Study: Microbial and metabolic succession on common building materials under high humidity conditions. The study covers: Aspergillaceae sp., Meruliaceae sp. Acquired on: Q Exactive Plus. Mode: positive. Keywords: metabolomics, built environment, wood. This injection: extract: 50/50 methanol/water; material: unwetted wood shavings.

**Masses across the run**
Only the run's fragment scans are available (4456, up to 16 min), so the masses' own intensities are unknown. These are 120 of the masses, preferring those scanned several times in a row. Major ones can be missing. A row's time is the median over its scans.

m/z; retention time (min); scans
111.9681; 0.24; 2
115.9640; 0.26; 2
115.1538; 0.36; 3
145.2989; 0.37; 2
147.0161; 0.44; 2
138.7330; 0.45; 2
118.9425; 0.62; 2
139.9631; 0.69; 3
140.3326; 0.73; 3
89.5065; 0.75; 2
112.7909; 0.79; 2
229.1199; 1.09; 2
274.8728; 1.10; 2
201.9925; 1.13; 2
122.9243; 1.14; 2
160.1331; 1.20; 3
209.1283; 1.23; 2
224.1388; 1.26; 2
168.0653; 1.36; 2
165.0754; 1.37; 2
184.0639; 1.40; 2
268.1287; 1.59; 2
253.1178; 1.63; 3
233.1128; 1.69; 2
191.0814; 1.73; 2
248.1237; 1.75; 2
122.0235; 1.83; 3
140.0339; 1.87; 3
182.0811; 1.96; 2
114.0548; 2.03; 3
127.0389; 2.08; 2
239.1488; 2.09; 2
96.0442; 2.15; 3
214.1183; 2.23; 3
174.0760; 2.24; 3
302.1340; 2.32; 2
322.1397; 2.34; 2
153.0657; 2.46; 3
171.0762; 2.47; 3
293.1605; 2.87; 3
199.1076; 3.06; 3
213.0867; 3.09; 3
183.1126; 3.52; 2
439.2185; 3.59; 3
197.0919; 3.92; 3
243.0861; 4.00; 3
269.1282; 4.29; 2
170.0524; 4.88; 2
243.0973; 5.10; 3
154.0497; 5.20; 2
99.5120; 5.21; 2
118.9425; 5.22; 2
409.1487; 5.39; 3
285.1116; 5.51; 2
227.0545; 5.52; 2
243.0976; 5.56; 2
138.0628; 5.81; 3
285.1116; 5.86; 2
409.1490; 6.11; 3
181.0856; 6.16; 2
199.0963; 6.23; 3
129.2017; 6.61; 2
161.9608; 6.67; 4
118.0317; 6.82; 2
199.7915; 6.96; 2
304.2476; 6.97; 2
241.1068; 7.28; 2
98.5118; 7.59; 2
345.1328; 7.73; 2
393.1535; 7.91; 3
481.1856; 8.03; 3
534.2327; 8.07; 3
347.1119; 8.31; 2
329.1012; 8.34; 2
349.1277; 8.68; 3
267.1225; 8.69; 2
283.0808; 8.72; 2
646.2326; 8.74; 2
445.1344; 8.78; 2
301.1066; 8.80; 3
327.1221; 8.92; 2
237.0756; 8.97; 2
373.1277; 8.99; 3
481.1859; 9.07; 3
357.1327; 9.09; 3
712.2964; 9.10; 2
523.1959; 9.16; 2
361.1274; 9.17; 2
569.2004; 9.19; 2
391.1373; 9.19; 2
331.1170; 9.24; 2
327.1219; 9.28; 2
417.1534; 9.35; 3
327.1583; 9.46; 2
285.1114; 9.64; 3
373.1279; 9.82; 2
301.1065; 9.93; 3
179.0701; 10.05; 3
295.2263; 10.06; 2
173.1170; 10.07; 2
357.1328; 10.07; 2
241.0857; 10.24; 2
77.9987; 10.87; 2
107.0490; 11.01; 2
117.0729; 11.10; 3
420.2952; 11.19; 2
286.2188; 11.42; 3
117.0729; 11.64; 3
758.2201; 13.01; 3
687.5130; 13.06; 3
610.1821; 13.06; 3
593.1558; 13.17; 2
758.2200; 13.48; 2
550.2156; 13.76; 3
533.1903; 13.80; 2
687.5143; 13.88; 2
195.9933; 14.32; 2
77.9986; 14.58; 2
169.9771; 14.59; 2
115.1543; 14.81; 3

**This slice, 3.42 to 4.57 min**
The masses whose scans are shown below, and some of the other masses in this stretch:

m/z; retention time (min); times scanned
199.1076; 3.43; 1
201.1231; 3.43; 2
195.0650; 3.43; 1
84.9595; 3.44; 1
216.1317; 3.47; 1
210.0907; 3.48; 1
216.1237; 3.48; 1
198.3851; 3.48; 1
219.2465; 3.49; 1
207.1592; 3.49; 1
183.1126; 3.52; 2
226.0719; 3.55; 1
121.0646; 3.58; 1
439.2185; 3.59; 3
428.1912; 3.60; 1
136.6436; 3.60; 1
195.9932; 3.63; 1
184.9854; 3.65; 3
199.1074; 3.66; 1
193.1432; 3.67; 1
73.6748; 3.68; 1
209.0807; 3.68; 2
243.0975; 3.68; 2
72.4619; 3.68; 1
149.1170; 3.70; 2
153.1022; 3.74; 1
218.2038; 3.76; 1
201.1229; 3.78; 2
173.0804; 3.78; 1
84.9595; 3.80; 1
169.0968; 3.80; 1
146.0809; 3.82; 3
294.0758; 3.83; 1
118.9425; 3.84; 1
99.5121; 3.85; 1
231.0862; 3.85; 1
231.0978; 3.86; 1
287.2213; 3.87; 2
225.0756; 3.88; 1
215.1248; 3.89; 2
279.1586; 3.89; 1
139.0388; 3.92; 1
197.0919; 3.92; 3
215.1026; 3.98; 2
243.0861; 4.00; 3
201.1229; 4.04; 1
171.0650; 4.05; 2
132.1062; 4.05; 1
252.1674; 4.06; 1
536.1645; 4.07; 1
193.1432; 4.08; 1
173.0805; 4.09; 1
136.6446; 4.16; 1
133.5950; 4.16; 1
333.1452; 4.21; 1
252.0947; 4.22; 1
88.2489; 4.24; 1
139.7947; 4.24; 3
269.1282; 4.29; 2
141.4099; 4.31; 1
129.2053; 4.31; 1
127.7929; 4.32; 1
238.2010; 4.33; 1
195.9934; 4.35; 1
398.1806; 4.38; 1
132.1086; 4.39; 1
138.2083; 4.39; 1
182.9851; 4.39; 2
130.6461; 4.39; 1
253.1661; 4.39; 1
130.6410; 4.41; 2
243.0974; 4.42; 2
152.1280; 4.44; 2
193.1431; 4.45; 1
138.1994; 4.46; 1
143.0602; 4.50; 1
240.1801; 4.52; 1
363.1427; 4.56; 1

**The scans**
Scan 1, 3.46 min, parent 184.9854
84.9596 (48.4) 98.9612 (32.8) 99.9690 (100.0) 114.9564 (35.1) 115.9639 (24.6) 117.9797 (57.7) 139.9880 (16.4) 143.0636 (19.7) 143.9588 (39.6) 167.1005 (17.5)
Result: Reads as inorganic or metal-containing ion.

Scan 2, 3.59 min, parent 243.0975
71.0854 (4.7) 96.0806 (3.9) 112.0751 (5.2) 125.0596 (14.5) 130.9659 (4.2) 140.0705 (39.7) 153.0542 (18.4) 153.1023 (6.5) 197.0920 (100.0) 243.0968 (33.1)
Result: Assigned ions: 197.0920 C9H13N2O3+, 153.0542 C8H9O3+, 140.0705 C7H10NO2+, 125.0596 C7H9O2+. C10H15N2O5+; most likely C10H14N2O5 as [M+H]+. No structure assigned.

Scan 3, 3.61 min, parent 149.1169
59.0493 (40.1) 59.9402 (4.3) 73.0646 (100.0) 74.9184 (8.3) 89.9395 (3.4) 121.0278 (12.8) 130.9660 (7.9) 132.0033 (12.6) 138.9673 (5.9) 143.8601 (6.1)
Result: Assigned ions: 73.0646 C4H9O+, 59.0493 C3H7O+. C7H17O3+; most likely C7H16O3 as [M+H]+. No structure assigned. Likely class: Organooxygen compounds.

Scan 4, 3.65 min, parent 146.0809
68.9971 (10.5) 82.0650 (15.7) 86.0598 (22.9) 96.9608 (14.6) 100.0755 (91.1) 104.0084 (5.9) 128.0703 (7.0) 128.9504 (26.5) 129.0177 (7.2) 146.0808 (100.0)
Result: Peaks explained: 128.0703 C6H10NO2+, 100.0755 C5H10NO+, 86.0598 C4H8NO+, 82.0650 C5H8N+, 68.9971 C3HO2+. C6H12NO3+; most likely C6H11NO3 as [M+H]+. No structure assigned.
Structure candidates for C6H11NO3 [M+H]+, most likely first: CN1CC(O)CC1C(=O)O (0.06); O=C(O)C1CCC(O)CN1 (0.06); not listed (0.88)

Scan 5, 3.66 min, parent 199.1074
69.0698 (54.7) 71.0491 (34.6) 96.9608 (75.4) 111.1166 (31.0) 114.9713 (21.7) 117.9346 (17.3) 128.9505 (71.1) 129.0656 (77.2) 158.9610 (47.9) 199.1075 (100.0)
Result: C9H15N2O3+; most likely C9H14N2O3 as [M+H]+. No structure assigned.

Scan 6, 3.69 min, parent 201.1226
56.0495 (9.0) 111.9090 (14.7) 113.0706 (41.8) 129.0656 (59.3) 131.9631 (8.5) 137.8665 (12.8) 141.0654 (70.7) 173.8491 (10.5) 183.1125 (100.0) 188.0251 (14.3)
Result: Fragments: 183.1125 C9H15N2O2+, 141.0654 C6H9N2O2+, 129.0656 C5H9N2O2+, 113.0706 C5H9N2O+. C9H17N2O3+; most likely C9H16N2O3 as [M+H]+. No structure assigned.

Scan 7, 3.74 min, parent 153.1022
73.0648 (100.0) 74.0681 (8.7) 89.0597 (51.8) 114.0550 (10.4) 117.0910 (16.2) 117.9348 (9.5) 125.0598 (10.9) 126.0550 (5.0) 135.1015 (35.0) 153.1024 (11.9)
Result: Tentative composition C8H13N2O+. Some main peaks are unassigned, so the spectrum may be mixed.

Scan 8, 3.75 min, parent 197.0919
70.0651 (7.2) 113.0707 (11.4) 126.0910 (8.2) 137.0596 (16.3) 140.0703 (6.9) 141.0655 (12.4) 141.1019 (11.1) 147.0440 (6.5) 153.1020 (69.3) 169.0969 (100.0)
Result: Fragment formulas: 169.0969 C8H13N2O2+, 153.1020 C8H13N2O+. The ion is C9H13N2O3+.

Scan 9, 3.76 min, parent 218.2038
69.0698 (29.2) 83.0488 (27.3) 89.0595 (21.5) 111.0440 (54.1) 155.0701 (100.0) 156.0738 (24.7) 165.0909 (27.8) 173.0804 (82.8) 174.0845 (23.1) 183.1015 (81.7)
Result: Unassigned.

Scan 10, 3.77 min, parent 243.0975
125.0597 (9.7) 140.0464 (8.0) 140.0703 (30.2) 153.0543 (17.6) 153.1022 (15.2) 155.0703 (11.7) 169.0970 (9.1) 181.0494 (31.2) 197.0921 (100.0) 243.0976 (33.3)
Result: Assigned product ions: 197.0921 C9H13N2O3+, 181.0494 C9H9O4+, 155.0703 C8H11O3+, 153.1022 C8H13N2O+, 153.0543 C8H9O3+, 140.0703 C7H10NO2+. C10H15N2O5+; most likely C10H14N2O5 as [M+H]+. No structure assigned.

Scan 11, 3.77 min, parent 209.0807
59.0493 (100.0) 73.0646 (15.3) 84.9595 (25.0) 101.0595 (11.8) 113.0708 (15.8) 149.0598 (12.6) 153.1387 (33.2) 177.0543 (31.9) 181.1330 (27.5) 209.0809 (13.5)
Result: The ion is C11H13O4+.

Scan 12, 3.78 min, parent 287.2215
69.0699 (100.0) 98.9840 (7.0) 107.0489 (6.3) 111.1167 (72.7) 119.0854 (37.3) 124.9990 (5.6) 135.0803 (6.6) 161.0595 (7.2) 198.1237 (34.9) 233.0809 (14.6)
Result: C16H30O4, seen as [M+H]+; assigned to 2,2,4-Trimethyl-1,3-pentadienol diisobutyrate, CC(C)C(=O)OCC(C)(C)C(OC(=O)C(C)C)C(C)C. Likely class: Carboxylic acids and derivatives.
Structure candidates for C16H30O4 [M+H]+, most likely first: 2,2,4-Trimethyl-1,3-pentadienol diisobutyrate, CC(C)C(=O)OCC(C)(C)C(OC(=O)C(C)C)C(C)C (0.91); not listed (0.09)

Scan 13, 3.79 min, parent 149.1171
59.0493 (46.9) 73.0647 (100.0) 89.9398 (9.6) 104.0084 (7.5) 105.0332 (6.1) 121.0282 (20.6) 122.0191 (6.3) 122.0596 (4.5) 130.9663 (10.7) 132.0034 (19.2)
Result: Peaks explained: 73.0647 C4H9O+, 59.0493 C3H7O+. C7H17O3+; most likely C7H16O3 as [M+H]+. No structure assigned. Likely class: Organooxygen compounds.

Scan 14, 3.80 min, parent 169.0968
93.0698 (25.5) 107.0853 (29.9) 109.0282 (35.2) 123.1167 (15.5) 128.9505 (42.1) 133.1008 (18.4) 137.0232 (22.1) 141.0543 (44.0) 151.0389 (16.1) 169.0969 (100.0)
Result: Fragments: 109.0282 C6H5O2+, 93.0698 C7H9+. Tentative composition C8H13N2O2+.

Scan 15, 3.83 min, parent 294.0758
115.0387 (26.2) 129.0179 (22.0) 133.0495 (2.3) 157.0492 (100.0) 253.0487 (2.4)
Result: Low-mass fragments fit 115.0387 C5H7O3+. Tentative formulas, best first: C17H12NO4+, score 0.89.

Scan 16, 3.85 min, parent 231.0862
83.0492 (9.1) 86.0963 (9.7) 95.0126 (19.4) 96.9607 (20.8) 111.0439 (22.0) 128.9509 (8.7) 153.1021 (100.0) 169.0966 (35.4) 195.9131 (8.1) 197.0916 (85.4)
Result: Low-mass fragments fit 95.0126 C5H3O2+.

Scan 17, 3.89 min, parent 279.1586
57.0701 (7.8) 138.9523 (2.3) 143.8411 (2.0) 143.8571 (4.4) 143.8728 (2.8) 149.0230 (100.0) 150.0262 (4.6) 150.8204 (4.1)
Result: C16H23O4+; most likely C16H22O4 as [M+H]+. No structure assigned. Likely class: Benzene and substituted derivatives. A better scan would help confirm this.
Structure candidates for C16H22O4 [M+H]+, most likely first: Dibutyl phthalate, CCCCOC(=O)c1ccccc1C(=O)OCCCC (0.39); Diisobutyl phthalate, CC(C)COC(=O)c1ccccc1C(=O)OCC(C)C (0.07); MEHP, CCCCC(CC)COC(=O)c1ccccc1C(=O)O (0.03); Octyl hydrogen phthalate, CCCCCCCCOC(=O)c1ccccc1C(=O)O (0.03); not listed (0.48)

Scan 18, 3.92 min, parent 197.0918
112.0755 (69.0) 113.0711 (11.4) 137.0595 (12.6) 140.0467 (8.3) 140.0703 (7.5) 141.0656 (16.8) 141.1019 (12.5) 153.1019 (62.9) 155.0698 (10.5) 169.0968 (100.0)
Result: Fragment formulas: 169.0968 C8H13N2O2+, 112.0755 C6H10NO+. The ion is C9H13N2O3+.

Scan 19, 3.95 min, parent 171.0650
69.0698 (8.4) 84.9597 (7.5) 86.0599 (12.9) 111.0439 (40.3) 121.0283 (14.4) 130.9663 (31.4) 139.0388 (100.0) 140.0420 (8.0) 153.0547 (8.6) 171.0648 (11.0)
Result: Assigned ions: 153.0547 C8H9O3+, 139.0388 C7H7O3+, 121.0283 C7H5O2+, 111.0439 C6H7O2+. C8H11O4+; most likely C8H10O4 as [M+H]+. No structure assigned.

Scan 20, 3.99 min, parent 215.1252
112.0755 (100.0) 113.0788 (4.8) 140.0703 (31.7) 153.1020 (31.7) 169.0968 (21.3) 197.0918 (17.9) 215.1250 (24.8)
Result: The ion is C9H20NaO4+. This ion alone may not settle the call. Some main peaks are unassigned, so the spectrum may be mixed.

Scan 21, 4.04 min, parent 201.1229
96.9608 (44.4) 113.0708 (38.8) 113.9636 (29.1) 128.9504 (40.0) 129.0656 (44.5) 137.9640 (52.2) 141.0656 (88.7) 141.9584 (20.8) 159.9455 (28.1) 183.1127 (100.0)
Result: Losses from the precursor: H2O to 183.1127. Assigned product ions: 183.1127 C9H15N2O2+, 141.0656 C6H9N2O2+. C9H17N2O3+; most likely C9H16N2O3 as [M+H]+. No structure assigned.

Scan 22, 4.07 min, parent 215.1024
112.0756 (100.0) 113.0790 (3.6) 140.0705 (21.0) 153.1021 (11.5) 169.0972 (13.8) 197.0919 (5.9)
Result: Peaks explained: 169.0972 C8H13N2O2+, 140.0705 C7H10NO2+, 112.0756 C6H10NO+. C9H15N2O4+; most likely C9H14N2O4 as [M+H]+. No structure assigned. Likely class: Carboxylic acids and derivatives.
Structure candidates for C9H14N2O4 [M+H]+, most likely first: CC(C(=O)NCC(=O)O)N1CCCC1=O (in silico) (0.08); 2-[[(2S)-1-acetylpyrrolidine-2-carbonyl]amino]acetic acid, CC(=O)N1CCCC1C(=O)NCC(=O)O (in silico) (0.03); not listed (0.89)

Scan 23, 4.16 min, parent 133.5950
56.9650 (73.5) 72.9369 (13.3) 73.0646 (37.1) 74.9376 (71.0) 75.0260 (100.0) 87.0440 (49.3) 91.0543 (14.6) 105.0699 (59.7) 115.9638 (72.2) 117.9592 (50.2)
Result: No annotation.

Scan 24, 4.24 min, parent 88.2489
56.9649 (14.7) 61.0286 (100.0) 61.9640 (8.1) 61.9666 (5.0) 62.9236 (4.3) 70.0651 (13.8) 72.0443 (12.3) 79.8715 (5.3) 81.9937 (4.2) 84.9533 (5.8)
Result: No confident match or formula.

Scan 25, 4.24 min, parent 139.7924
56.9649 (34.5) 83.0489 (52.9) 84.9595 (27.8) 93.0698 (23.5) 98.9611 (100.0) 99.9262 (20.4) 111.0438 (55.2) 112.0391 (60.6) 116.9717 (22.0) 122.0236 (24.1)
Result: Unknown.

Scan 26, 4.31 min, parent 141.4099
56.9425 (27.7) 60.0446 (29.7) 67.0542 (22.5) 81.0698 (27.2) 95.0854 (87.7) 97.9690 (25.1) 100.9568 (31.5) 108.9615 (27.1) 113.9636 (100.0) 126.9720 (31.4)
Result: No confident match or formula.

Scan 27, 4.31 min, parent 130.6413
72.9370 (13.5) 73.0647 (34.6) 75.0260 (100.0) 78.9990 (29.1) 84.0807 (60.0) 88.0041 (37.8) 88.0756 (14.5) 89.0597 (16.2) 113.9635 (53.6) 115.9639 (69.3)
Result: No annotation.

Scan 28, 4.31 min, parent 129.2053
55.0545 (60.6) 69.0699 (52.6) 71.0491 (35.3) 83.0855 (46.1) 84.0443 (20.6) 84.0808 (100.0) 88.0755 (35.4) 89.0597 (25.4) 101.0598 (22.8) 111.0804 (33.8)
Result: Not annotated.

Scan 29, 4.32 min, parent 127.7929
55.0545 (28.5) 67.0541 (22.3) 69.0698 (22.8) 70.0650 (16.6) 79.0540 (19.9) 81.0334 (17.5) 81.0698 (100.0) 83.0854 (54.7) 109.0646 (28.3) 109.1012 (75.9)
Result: Unassigned.

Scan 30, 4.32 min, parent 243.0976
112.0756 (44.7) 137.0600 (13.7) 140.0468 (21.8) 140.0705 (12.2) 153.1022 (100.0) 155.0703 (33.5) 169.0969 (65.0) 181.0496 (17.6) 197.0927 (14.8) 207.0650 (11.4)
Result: C10H15N2O5+; most likely C10H14N2O5 as [M+H]+. No structure assigned.

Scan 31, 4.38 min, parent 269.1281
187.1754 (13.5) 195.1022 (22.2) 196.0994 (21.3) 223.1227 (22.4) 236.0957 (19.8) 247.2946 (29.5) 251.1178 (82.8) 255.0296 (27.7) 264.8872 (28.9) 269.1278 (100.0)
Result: Losses from the precursor: H2O to 251.1178, CH2O2 to 223.1227. Peaks explained: 251.1178 C16H15N2O+, 223.1227 C15H15N2+. C16H17N2O2+; most likely C16H16N2O2 as [M+H]+. No structure assigned.

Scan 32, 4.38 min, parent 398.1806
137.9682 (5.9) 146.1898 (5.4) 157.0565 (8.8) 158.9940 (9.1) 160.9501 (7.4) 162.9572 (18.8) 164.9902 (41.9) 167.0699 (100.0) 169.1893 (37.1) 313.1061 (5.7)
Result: Peaks explained: 313.1061 C18H17O5+, 167.0699 C9H11O3+. Tentative composition C19H28NO8+.

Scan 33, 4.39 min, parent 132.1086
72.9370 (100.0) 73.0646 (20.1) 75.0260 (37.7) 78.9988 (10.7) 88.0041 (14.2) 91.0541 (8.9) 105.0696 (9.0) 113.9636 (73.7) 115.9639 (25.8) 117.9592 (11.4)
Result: Unassigned.

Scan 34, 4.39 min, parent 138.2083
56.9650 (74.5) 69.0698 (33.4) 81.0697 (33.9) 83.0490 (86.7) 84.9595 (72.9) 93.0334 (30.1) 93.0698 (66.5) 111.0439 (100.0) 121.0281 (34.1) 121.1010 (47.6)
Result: Unknown.

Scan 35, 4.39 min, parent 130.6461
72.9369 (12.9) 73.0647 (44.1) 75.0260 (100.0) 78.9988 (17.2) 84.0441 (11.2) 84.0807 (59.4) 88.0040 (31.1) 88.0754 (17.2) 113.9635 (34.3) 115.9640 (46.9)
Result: Not annotated.

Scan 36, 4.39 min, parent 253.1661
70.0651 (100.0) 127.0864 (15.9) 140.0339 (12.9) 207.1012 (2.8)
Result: Low-mass fragments fit 70.0651 C4H8N+. Tentative formulas, best first: C12H21N4O2+, score 0.11.

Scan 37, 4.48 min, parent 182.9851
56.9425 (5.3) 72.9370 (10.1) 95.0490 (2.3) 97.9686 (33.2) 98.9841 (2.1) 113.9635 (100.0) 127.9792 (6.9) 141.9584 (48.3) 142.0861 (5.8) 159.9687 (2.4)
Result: Reads as inorganic or metal-containing ion.

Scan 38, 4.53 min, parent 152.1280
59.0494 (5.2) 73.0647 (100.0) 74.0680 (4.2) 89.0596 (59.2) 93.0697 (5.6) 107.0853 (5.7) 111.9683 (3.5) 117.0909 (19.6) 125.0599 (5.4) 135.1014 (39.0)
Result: Losses from the precursor: NH3 to 135.1014, H2O + NH3 to 117.0909. Fragment formulas: 135.1014 C6H15O3+, 117.0909 C6H13O2+, 89.0596 C4H9O2+, 73.0647 C4H9O+. Tentatively 2-(2-Ethoxyethoxy)ethanol, CCOCCOCCO (C6H14O3, [M+NH4]+). Likely class: Organooxygen compounds.
Structure candidates for C6H14O3 [M+NH4]+, most likely first: 2-(2-Ethoxyethoxy)ethanol, CCOCCOCCO (0.54); not listed (0.46)

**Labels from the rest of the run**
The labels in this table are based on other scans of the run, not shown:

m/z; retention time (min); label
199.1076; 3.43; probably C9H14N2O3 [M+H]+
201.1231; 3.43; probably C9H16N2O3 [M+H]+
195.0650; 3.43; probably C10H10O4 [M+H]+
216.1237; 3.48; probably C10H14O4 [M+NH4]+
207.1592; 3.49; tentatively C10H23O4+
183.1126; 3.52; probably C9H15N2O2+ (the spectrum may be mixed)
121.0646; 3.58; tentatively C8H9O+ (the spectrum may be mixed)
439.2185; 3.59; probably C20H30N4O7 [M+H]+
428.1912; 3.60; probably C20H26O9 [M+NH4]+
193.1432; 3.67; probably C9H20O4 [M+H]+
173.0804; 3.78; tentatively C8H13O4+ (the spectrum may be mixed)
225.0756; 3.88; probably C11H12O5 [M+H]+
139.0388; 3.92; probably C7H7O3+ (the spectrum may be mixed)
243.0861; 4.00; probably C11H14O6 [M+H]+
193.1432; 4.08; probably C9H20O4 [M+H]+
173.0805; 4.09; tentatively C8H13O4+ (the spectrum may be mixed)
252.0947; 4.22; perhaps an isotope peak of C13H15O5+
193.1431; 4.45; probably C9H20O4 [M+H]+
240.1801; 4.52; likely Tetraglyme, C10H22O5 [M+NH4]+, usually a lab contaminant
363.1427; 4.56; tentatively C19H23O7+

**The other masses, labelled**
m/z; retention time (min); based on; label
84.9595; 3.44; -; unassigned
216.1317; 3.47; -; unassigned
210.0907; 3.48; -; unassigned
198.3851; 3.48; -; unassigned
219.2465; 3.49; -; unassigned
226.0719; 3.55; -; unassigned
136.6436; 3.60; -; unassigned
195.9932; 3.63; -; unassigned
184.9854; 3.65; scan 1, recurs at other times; probably an inorganic or metal-containing ion (perhaps background, or a peak's tail)
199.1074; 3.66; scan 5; probably C9H14N2O3 [M+H]+
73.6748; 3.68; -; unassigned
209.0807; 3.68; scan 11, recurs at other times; C11H13O4+ (perhaps background, or a peak's tail)
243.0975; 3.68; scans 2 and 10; probably C10H14N2O5 [M+H]+
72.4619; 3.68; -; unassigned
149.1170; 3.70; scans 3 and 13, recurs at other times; probably C7H16O3 [M+H]+ (perhaps background, or a peak's tail)
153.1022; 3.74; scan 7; tentatively C8H13N2O+ (the spectrum may be mixed)
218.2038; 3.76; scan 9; unassigned
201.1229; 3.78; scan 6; probably C9H16N2O3 [M+H]+
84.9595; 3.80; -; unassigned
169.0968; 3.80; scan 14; tentatively C8H13N2O2+
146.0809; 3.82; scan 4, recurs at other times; probably C6H11NO3 [M+H]+ (perhaps background, or a peak's tail)
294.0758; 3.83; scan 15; unassigned
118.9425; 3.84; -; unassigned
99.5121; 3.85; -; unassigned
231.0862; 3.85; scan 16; unassigned
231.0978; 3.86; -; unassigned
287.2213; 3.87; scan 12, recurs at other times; 2,2,4-Trimethyl-1,3-pentadienol diisobutyrate, C16H30O4 [M+H]+, usually a lab contaminant (perhaps background, or a peak's tail)
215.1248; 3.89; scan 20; probably C9H20NaO4+ (the spectrum may be mixed)
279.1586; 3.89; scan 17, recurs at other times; probably C16H22O4 [M+H]+ (perhaps background, or a peak's tail)
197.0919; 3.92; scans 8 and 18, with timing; probably [M+H-H2O]+ of the molecule that gives 215.1026 (C9H14N2O4)
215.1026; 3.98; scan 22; probably C9H14N2O4 [M+H]+
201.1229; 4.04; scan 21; probably C9H16N2O3 [M+H]+
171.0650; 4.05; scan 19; probably C8H10O4 [M+H]+
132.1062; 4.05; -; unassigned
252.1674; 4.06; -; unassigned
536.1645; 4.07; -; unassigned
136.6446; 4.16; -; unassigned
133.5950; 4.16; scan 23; unassigned
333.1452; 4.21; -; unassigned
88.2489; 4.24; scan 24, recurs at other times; unassigned (perhaps background, or a peak's tail)
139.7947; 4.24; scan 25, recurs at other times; unassigned (perhaps background, or a peak's tail)
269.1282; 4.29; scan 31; probably C16H16N2O2 [M+H]+
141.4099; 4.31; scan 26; unassigned
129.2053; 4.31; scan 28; unassigned
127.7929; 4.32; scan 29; unassigned
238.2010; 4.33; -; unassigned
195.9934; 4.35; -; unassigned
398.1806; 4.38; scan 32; tentatively C19H28NO8+
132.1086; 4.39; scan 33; unassigned
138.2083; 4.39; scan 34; unassigned
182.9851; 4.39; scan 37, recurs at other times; probably an inorganic or metal-containing ion (perhaps background, or a peak's tail)
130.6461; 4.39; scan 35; unassigned
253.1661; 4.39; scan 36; unassigned
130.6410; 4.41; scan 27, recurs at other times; unassigned (perhaps background, or a peak's tail)
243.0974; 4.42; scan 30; probably C10H14N2O5 [M+H]+
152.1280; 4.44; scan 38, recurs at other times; tentatively 2-(2-Ethoxyethoxy)ethanol, C6H14O3 [M+NH4]+, usually a lab contaminant (perhaps background, or a peak's tail)
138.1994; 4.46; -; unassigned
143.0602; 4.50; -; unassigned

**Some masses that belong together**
- At 3.98 min, 2 masses probably come from one molecule, C9H14N2O4: 215.1026 [M+H]+ and 197.0919 [M+H-H2O]+.